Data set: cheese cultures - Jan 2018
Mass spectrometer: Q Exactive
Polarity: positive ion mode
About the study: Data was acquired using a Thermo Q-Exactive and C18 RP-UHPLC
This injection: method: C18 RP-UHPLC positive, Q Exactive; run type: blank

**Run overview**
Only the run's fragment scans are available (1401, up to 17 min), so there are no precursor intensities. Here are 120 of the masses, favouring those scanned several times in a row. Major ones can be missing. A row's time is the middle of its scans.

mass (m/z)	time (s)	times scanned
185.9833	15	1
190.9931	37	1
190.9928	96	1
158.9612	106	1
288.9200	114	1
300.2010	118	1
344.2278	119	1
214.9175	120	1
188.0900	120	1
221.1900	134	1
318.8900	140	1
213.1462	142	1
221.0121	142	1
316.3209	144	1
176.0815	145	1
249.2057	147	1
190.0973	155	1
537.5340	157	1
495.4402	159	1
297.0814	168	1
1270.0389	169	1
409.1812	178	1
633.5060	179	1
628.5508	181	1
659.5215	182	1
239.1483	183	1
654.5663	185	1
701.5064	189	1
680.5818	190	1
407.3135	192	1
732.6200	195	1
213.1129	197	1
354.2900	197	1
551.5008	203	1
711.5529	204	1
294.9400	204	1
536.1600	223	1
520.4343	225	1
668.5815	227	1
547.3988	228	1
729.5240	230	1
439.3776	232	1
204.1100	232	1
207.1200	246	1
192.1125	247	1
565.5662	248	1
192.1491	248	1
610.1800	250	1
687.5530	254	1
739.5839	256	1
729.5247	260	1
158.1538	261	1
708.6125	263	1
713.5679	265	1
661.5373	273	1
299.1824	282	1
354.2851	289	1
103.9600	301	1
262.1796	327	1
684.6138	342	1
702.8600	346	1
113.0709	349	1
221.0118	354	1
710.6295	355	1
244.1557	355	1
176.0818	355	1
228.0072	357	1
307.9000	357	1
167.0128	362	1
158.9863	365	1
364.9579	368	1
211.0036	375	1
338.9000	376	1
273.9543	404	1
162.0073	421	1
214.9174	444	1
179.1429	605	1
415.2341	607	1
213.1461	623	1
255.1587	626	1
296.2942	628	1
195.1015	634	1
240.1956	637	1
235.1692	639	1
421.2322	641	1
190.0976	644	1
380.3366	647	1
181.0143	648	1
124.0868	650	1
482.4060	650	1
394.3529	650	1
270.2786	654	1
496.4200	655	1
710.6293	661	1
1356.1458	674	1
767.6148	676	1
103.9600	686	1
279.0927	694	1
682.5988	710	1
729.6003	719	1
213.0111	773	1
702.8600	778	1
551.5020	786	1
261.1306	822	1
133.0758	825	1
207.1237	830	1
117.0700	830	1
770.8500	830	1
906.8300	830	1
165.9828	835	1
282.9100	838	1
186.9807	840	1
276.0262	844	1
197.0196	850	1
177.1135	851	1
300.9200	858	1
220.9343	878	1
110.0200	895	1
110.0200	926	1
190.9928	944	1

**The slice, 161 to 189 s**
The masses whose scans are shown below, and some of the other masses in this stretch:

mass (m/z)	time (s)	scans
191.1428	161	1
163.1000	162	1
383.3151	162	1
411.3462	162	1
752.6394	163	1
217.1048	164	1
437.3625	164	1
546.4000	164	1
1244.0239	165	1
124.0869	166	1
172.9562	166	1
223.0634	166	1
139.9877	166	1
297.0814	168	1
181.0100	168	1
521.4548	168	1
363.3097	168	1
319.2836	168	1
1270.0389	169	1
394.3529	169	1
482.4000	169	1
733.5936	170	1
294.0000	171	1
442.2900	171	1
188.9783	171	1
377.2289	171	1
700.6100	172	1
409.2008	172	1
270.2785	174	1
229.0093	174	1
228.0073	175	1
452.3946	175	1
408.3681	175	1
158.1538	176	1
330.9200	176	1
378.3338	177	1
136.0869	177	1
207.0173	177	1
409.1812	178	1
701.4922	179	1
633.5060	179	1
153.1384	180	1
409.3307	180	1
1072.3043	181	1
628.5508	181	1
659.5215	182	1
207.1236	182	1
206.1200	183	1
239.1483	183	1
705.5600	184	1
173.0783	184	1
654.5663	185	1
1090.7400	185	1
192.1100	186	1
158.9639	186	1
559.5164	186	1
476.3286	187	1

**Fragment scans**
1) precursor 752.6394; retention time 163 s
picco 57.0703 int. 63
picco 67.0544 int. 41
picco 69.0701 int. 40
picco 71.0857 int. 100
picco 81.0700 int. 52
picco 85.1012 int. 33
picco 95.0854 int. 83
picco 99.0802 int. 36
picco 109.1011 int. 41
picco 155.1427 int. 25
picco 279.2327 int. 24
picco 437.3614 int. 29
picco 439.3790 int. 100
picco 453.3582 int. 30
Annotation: Candidate ion formulas, none certain: C45H86NO7+, score 0.51. Assuming C45H86NO7+: assigned ions: 453.3582 C27H49O5+, 439.3790 C27H51O4+, 437.3614 C27H49O4+, 279.2327 C18H31O2+, 155.1427 C10H19O+, 109.1011 C8H13+, 99.0802 C6H11O+, 95.0854 C7H11+, 85.1012 C6H13+, 81.0700 C6H9+, 71.0857 C5H11+, 69.0701 C5H9+, 67.0544 C5H7+, 57.0703 C4H9+. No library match.

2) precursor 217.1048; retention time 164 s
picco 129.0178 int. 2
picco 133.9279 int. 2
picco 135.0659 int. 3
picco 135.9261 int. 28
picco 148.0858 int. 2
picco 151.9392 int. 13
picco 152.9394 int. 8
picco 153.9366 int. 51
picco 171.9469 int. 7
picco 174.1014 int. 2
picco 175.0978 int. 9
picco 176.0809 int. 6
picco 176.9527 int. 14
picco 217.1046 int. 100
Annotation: Likely inorganic or metal-containing ion. This scan alone may not settle the call. (p = 0.76)

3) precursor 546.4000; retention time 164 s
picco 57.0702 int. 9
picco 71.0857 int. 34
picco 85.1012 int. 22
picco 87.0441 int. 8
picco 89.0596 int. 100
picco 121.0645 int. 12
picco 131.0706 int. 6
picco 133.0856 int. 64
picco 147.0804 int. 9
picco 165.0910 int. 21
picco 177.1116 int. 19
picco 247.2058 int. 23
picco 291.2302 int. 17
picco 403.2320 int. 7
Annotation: Tentatively CCCCCCCCCc1ccc(OCCOCCOCCOCCOCCOCCOCCO)cc1 or a related isomer (C29H52O8, [M+NH4]+). (p = 0.53).
Chance of each structure for C29H52O8 [M+NH4]+: CCCCCCCCCc1ccc(OCCOCCOCCOCCOCCOCCOCCO)cc1 36%; CCCCCCC(C)(C)c1ccc(OCCOCCOCCOCCOCCOCCOCCO)cc1 6%; CCC(C)CCC(CC)c1ccc(OCCOCCOCCOCCOCCOCCOCCO)cc1 5%; CC(C)CCCCCCc1ccc(OCCOCCOCCOCCOCCOCCOCCO)cc1 3%; other 50%
Fragment ions: 57.0702 C4H9+; 71.0857 C5H11+; 85.1012 C6H13+; 87.0441 C4H7O2+; 121.0645 C8H9O+; 131.0706 C6H11O3+; 147.0804 C10H11O+; 165.0910 C10H13O2+; 247.2058 C17H27O+; 291.2302 C19H31O2+; 403.2320 C20H35O8+

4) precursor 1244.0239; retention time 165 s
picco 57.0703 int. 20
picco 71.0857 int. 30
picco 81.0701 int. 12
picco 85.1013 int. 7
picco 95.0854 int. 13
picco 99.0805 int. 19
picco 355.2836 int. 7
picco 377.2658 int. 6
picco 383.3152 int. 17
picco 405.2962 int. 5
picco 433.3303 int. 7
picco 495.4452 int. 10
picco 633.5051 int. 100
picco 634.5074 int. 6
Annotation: Ion formula C74H140NaO12+; adduct and structure open. (p = 0.97).
Fragment ions: 57.0703 C4H9+; 71.0857 C5H11+; 81.0701 C6H9+; 85.1013 C6H13+; 95.0854 C7H11+; 99.0805 C6H11O+

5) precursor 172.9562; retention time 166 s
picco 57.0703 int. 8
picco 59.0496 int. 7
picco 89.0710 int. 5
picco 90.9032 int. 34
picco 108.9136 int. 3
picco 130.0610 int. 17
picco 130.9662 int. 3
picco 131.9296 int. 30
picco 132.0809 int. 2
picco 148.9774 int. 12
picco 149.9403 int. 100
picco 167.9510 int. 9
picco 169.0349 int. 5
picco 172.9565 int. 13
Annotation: Likely inorganic or metal-containing ion. (p = 0.80)

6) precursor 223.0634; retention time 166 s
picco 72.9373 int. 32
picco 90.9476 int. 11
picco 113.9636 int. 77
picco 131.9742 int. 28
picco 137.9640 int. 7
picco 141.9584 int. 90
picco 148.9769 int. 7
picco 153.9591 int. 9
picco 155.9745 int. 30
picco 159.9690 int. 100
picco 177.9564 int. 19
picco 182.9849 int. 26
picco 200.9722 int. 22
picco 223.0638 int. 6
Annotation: Likely inorganic or metal-containing ion. (p = 0.80)

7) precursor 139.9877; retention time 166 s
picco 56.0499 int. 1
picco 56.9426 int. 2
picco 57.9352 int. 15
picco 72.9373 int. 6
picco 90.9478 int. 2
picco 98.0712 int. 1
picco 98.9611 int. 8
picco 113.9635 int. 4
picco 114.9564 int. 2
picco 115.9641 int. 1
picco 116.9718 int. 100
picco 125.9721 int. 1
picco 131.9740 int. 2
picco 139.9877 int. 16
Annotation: Likely inorganic or metal-containing ion. (p = 0.80)

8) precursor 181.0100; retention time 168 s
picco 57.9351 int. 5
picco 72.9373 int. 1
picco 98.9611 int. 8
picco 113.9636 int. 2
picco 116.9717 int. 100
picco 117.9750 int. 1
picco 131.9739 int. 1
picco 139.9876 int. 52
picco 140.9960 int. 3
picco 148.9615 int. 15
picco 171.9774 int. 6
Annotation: Likely inorganic or metal-containing ion. (p = 0.80)

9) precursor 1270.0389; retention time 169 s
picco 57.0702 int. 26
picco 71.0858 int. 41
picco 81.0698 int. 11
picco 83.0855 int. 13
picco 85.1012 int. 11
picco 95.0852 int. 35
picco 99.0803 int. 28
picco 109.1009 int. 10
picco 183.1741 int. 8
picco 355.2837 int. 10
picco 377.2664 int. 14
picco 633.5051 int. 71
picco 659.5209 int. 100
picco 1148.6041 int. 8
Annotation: Small ions: 109.1009 C8H13+, 95.0852 C7H11+, 85.1012 C6H13+, 83.0855 C6H11+, 81.0698 C6H9+, 71.0858 C5H11+, 57.0702 C4H9+. No formula scored well. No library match.

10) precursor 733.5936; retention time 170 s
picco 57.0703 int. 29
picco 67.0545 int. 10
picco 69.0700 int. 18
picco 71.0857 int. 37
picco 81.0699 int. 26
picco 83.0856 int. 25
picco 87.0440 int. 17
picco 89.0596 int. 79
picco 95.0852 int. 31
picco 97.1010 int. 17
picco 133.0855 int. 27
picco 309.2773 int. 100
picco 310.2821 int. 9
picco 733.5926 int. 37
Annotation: Small ions: 97.1010 C7H13+, 95.0852 C7H11+, 89.0596 C4H9O2+, 87.0440 C4H7O2+, 83.0856 C6H11+, 81.0699 C6H9+, 71.0857 C5H11+, 69.0700 C5H9+, 67.0545 C5H7+, 57.0703 C4H9+. Possible markers: 89.0596 (polyethylene glycol unit). Candidate ion formulas, none certain: C40H81N2O9+, score 0.14. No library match.

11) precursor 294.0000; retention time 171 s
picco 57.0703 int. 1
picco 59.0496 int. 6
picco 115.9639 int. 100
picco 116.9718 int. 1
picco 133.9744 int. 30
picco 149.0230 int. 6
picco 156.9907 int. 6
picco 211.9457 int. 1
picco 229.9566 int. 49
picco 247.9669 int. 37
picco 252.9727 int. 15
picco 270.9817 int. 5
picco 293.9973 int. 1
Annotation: Likely inorganic or metal-containing ion. (p = 0.80)

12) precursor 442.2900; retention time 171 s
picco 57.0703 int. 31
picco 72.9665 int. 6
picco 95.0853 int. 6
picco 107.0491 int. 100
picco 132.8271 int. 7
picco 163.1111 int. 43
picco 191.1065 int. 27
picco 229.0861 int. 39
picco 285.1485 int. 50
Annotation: Small ions: 95.0853 C7H11+, 57.0703 C4H9+. No formula scored well. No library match.

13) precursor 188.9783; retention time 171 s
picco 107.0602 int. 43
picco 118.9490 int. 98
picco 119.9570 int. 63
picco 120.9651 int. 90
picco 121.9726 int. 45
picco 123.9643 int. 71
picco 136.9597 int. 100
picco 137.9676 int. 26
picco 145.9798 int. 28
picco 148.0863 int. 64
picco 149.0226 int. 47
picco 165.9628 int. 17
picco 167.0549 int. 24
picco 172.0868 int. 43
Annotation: Candidate ion formulas, none certain: C5H5N2O2S2+, score 0.50. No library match.

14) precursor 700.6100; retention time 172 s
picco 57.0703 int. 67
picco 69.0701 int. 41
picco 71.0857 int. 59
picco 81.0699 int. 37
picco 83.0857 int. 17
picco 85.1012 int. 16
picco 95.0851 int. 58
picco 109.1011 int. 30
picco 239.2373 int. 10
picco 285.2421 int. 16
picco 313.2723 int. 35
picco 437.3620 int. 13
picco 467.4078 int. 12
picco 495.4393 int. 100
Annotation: Best ion formula, uncertain: C41H82NO7+.
Fragment ions: 57.0703 C4H9+; 69.0701 C5H9+; 71.0857 C5H11+; 81.0699 C6H9+; 83.0857 C6H11+; 85.1012 C6H13+; 95.0851 C7H11+; 109.1011 C8H13+; 239.2373 C16H31O+; 285.2421 C17H33O3+; 313.2723 C19H37O3+; 467.4078 C29H55O4+; 495.4393 C31H59O4+

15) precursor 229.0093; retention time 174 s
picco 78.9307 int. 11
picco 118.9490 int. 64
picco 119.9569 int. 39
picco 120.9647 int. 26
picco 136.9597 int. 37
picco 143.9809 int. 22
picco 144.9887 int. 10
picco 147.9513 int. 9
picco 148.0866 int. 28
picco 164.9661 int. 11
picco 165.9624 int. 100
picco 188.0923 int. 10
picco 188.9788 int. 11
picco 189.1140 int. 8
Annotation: Likely inorganic or metal-containing ion. (p = 0.80)

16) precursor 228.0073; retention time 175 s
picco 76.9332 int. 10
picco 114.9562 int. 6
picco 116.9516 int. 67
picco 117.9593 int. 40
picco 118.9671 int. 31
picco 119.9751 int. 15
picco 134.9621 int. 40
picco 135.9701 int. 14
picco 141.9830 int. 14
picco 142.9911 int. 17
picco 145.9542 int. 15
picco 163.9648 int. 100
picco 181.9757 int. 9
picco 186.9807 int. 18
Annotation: Likely inorganic or metal-containing ion. (p = 0.80)

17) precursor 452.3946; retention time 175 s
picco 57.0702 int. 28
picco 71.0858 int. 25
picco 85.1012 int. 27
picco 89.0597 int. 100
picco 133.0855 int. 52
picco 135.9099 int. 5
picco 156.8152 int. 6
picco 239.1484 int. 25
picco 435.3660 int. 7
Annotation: Tentatively CCCCCCCCCCCCCCOCCOCCOCCOCCOCCO or a related isomer (C24H50O6, [M+NH4]+). (p = 0.53). Likely class: Organooxygen compounds.
Chance of each structure for C24H50O6 [M+NH4]+: CCCCCCCCCCCCCCOCCOCCOCCOCCOCCO 39%; other 61%
Fragment ions: 57.0702 C4H9+; 71.0858 C5H11+; 85.1012 C6H13+; 239.1484 C10H23O6+; 435.3660 C24H51O6+ loss of NH3

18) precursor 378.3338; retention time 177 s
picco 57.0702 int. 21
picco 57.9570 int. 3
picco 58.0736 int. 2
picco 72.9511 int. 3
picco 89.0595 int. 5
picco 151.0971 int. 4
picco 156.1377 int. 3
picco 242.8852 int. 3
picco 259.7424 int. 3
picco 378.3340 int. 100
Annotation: Small ions: 89.0595 C4H9O2+, 57.0702 C4H9+. Possible markers: 89.0595 (polyethylene glycol unit). Candidate ion formulas, none certain: C24H44NO2+, score 0.09. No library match.

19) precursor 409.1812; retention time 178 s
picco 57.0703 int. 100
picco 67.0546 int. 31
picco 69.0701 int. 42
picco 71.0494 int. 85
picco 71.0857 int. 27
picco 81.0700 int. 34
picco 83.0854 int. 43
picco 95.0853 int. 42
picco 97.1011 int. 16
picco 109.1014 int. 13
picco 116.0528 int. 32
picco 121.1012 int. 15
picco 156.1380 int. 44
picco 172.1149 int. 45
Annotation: Small ions: 121.1012 C9H13+, 109.1014 C8H13+, 97.1011 C7H13+, 95.0853 C7H11+, 83.0854 C6H11+, 81.0700 C6H9+, 71.0857 C5H11+, 69.0701 C5H9+, 67.0546 C5H7+, 57.0703 C4H9+. No formula scored well. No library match.

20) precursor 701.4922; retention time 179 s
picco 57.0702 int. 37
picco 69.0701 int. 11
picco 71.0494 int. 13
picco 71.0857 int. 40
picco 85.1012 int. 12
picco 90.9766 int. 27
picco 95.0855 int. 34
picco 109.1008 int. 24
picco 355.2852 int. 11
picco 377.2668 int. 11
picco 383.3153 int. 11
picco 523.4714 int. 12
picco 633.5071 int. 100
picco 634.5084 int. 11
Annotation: Small ions: 109.1008 C8H13+, 95.0855 C7H11+, 85.1012 C6H13+, 71.0857 C5H11+, 69.0701 C5H9+, 57.0702 C4H9+. No formula scored well. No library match.

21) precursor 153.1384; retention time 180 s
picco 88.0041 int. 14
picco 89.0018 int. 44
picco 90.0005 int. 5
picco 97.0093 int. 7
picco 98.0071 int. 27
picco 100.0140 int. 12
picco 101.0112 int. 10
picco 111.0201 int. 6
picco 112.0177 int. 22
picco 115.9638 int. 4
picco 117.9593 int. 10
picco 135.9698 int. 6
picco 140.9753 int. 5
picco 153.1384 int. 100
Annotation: Ion formula C9H17N2+; adduct and structure open. Another ion of the same compound would help confirm this. Some main peaks are unassigned, so the spectrum may be mixed.

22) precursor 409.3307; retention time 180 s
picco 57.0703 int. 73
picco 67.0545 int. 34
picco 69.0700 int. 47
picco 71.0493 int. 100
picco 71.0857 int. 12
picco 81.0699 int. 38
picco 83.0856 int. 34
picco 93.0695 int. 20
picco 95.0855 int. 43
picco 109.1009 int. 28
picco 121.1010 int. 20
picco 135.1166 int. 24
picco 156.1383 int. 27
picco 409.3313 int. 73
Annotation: Ion formula C25H45O4+; adduct and structure open. (p = 0.98).
Fragment ions: 57.0703 C4H9+; 67.0545 C5H7+; 69.0700 C5H9+; 71.0493 C4H7O+; 71.0857 C5H11+; 81.0699 C6H9+; 83.0856 C6H11+; 93.0695 C7H9+; 95.0855 C7H11+; 109.1009 C8H13+; 121.1010 C9H13+; 135.1166 C10H15+; 409.3313 C25H45O4+ (precursor)

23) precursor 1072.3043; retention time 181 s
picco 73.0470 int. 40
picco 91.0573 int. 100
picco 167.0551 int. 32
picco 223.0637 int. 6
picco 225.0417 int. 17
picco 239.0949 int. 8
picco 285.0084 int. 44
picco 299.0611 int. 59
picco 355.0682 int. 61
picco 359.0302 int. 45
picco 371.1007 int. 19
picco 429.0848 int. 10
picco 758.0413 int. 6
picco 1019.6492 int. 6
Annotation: Likely siloxane background ion. (p = 0.95)

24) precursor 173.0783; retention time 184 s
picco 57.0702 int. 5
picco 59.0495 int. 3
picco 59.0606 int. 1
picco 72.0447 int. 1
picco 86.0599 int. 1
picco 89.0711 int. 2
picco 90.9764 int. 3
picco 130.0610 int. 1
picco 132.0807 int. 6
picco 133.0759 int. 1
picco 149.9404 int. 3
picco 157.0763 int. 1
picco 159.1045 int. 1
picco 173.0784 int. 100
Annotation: Best ion formula, uncertain: C6H14NaO4+.

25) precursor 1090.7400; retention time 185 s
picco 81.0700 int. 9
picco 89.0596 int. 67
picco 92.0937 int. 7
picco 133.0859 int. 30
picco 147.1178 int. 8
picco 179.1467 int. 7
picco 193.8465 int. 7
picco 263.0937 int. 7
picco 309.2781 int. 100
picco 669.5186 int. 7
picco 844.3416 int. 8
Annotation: Small ions: 89.0596 C4H9O2+, 81.0700 C6H9+. Possible markers: 89.0596 (polyethylene glycol unit). No formula scored well. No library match.

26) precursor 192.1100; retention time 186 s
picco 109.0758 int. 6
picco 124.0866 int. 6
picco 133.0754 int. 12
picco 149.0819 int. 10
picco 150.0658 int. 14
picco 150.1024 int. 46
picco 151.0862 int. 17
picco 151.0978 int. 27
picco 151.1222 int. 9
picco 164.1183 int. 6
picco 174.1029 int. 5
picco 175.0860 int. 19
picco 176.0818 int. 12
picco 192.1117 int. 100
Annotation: Small ions: 109.0758 C6H9N2+. No formula scored well. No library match.

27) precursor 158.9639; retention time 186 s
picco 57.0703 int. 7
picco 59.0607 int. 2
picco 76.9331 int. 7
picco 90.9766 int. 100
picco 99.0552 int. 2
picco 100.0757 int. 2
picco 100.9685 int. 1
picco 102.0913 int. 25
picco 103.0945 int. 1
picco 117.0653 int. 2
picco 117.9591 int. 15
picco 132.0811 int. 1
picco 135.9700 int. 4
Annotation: Likely salt cluster ion. This scan alone may not settle the call. (p = 0.73)

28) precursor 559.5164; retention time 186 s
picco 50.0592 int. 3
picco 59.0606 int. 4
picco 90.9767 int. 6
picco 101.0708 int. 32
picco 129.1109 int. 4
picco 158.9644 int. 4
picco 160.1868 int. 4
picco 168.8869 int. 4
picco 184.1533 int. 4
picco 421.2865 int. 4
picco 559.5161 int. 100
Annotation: Tentatively N-[2-(hexadecanoylamino)ethyl]hexadecanamide, CCCCCCCCCCCCCCCC(=O)NCCNC(=O)CCCCCCCCCCCCCCC or a related isomer (C34H68N2O2, [M+Na]+). (p = 0.62). Likely class: Fatty Acyls. Another ion of the same compound would help confirm this.
Fragment ions: 59.0606 C2H7N2+; 101.0708 C4H9N2O+; 559.5161 C34H68N2NaO2+ (precursor)

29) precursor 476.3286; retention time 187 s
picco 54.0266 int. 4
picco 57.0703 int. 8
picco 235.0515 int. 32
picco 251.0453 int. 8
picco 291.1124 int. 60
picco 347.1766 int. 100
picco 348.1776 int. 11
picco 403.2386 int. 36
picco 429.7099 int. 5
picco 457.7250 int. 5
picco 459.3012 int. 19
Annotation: Best ion formula, uncertain: C28H47NO3P+. (p = 0.81).
Chance of each structure for C28H43O3P [M+NH4]+: bis(2,4-ditert-butylphenyl) hydrogen phosphite, CC(C)(C)c1ccc(OP(O)Oc2ccc(C(C)(C)C)cc2C(C)(C)C)c(C(C)(C)C)c1 35%; other 65%
Fragment ions: 57.0703 C4H9+; 235.0515 C12H12O3P+; 291.1124 C16H20O3P+; 347.1766 C20H28O3P+; 403.2386 C24H36O3P+ loss of C4H11N; 459.3012 C28H44O3P+ loss of NH3

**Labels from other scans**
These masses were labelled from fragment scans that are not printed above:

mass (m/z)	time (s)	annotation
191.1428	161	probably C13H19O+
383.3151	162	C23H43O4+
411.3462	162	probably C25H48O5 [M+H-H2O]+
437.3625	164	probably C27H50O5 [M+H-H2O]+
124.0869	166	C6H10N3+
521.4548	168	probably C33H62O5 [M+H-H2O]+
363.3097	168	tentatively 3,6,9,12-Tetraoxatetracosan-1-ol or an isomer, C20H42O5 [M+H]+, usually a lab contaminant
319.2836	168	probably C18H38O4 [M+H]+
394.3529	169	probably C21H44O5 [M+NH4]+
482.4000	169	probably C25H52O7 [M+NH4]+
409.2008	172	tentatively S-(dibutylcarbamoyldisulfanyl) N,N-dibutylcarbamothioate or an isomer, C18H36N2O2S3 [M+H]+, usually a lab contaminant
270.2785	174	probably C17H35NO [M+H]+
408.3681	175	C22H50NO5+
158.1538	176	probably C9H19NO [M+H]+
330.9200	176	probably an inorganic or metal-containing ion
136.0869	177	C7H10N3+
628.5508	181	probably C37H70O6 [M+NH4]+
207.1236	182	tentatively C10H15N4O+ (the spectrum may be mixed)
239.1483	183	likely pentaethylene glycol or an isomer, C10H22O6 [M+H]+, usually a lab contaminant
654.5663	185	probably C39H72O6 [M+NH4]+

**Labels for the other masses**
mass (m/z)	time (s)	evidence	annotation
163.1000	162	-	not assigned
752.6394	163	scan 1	not assigned
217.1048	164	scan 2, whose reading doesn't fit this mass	not assigned
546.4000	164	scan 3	tentatively CCCCCCCCCc1ccc(OCCOCCOCCOCCOCCOCCOCCO)cc1 or an isomer, C29H52O8 [M+NH4]+, usually a lab contaminant
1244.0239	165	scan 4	C74H140NaO12+
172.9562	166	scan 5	probably an inorganic or metal-containing ion
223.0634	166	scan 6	probably an inorganic or metal-containing ion
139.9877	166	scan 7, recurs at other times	probably an inorganic or metal-containing ion (perhaps background, or a peak's tail)
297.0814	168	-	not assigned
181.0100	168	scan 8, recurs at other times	probably an inorganic or metal-containing ion (perhaps background, or a peak's tail)
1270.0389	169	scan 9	not assigned
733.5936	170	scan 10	not assigned
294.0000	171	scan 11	probably an inorganic or metal-containing ion
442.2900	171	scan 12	not assigned
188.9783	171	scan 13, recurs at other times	not assigned (perhaps background, or a peak's tail)
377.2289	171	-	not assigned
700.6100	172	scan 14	tentatively C41H82NO7+
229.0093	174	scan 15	probably an inorganic or metal-containing ion
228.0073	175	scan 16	probably an inorganic or metal-containing ion
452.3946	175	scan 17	tentatively CCCCCCCCCCCCCCOCCOCCOCCOCCOCCO or an isomer, C24H50O6 [M+NH4]+, usually a lab contaminant
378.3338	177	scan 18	not assigned
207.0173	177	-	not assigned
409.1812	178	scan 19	not assigned
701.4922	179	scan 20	not assigned
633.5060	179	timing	probably [M+Na]+ of the molecule that gives 628.5508 (C37H70O6)
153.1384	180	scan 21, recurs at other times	probably C9H17N2+ (the spectrum may be mixed) (perhaps background, or a peak's tail)
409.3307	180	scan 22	C25H45O4+
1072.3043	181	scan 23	probably a siloxane background ion
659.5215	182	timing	probably [M+Na]+ of the molecule that gives 654.5663 (C39H72O6)
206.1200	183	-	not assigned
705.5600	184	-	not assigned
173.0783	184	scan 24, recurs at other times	tentatively C6H14NaO4+ (perhaps background, or a peak's tail)
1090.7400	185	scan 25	not assigned
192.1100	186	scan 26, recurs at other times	not assigned (perhaps background, or a peak's tail)
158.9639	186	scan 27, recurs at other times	probably a salt cluster ion (perhaps background, or a peak's tail)
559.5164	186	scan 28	tentatively N-[2-(hexadecanoylamino)ethyl]hexadecanamide or an isomer, C34H68N2O2 [M+Na]+, usually a lab contaminant
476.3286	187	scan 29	tentatively C28H47NO3P+

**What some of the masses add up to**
- At 181 s, 2 masses probably come from one molecule, C37H70O6: 628.5508 [M+NH4]+ and 633.5060 [M+Na]+.
- At 185 s, 2 masses probably come from one molecule, C39H72O6: 654.5663 [M+NH4]+ and 659.5215 [M+Na]+.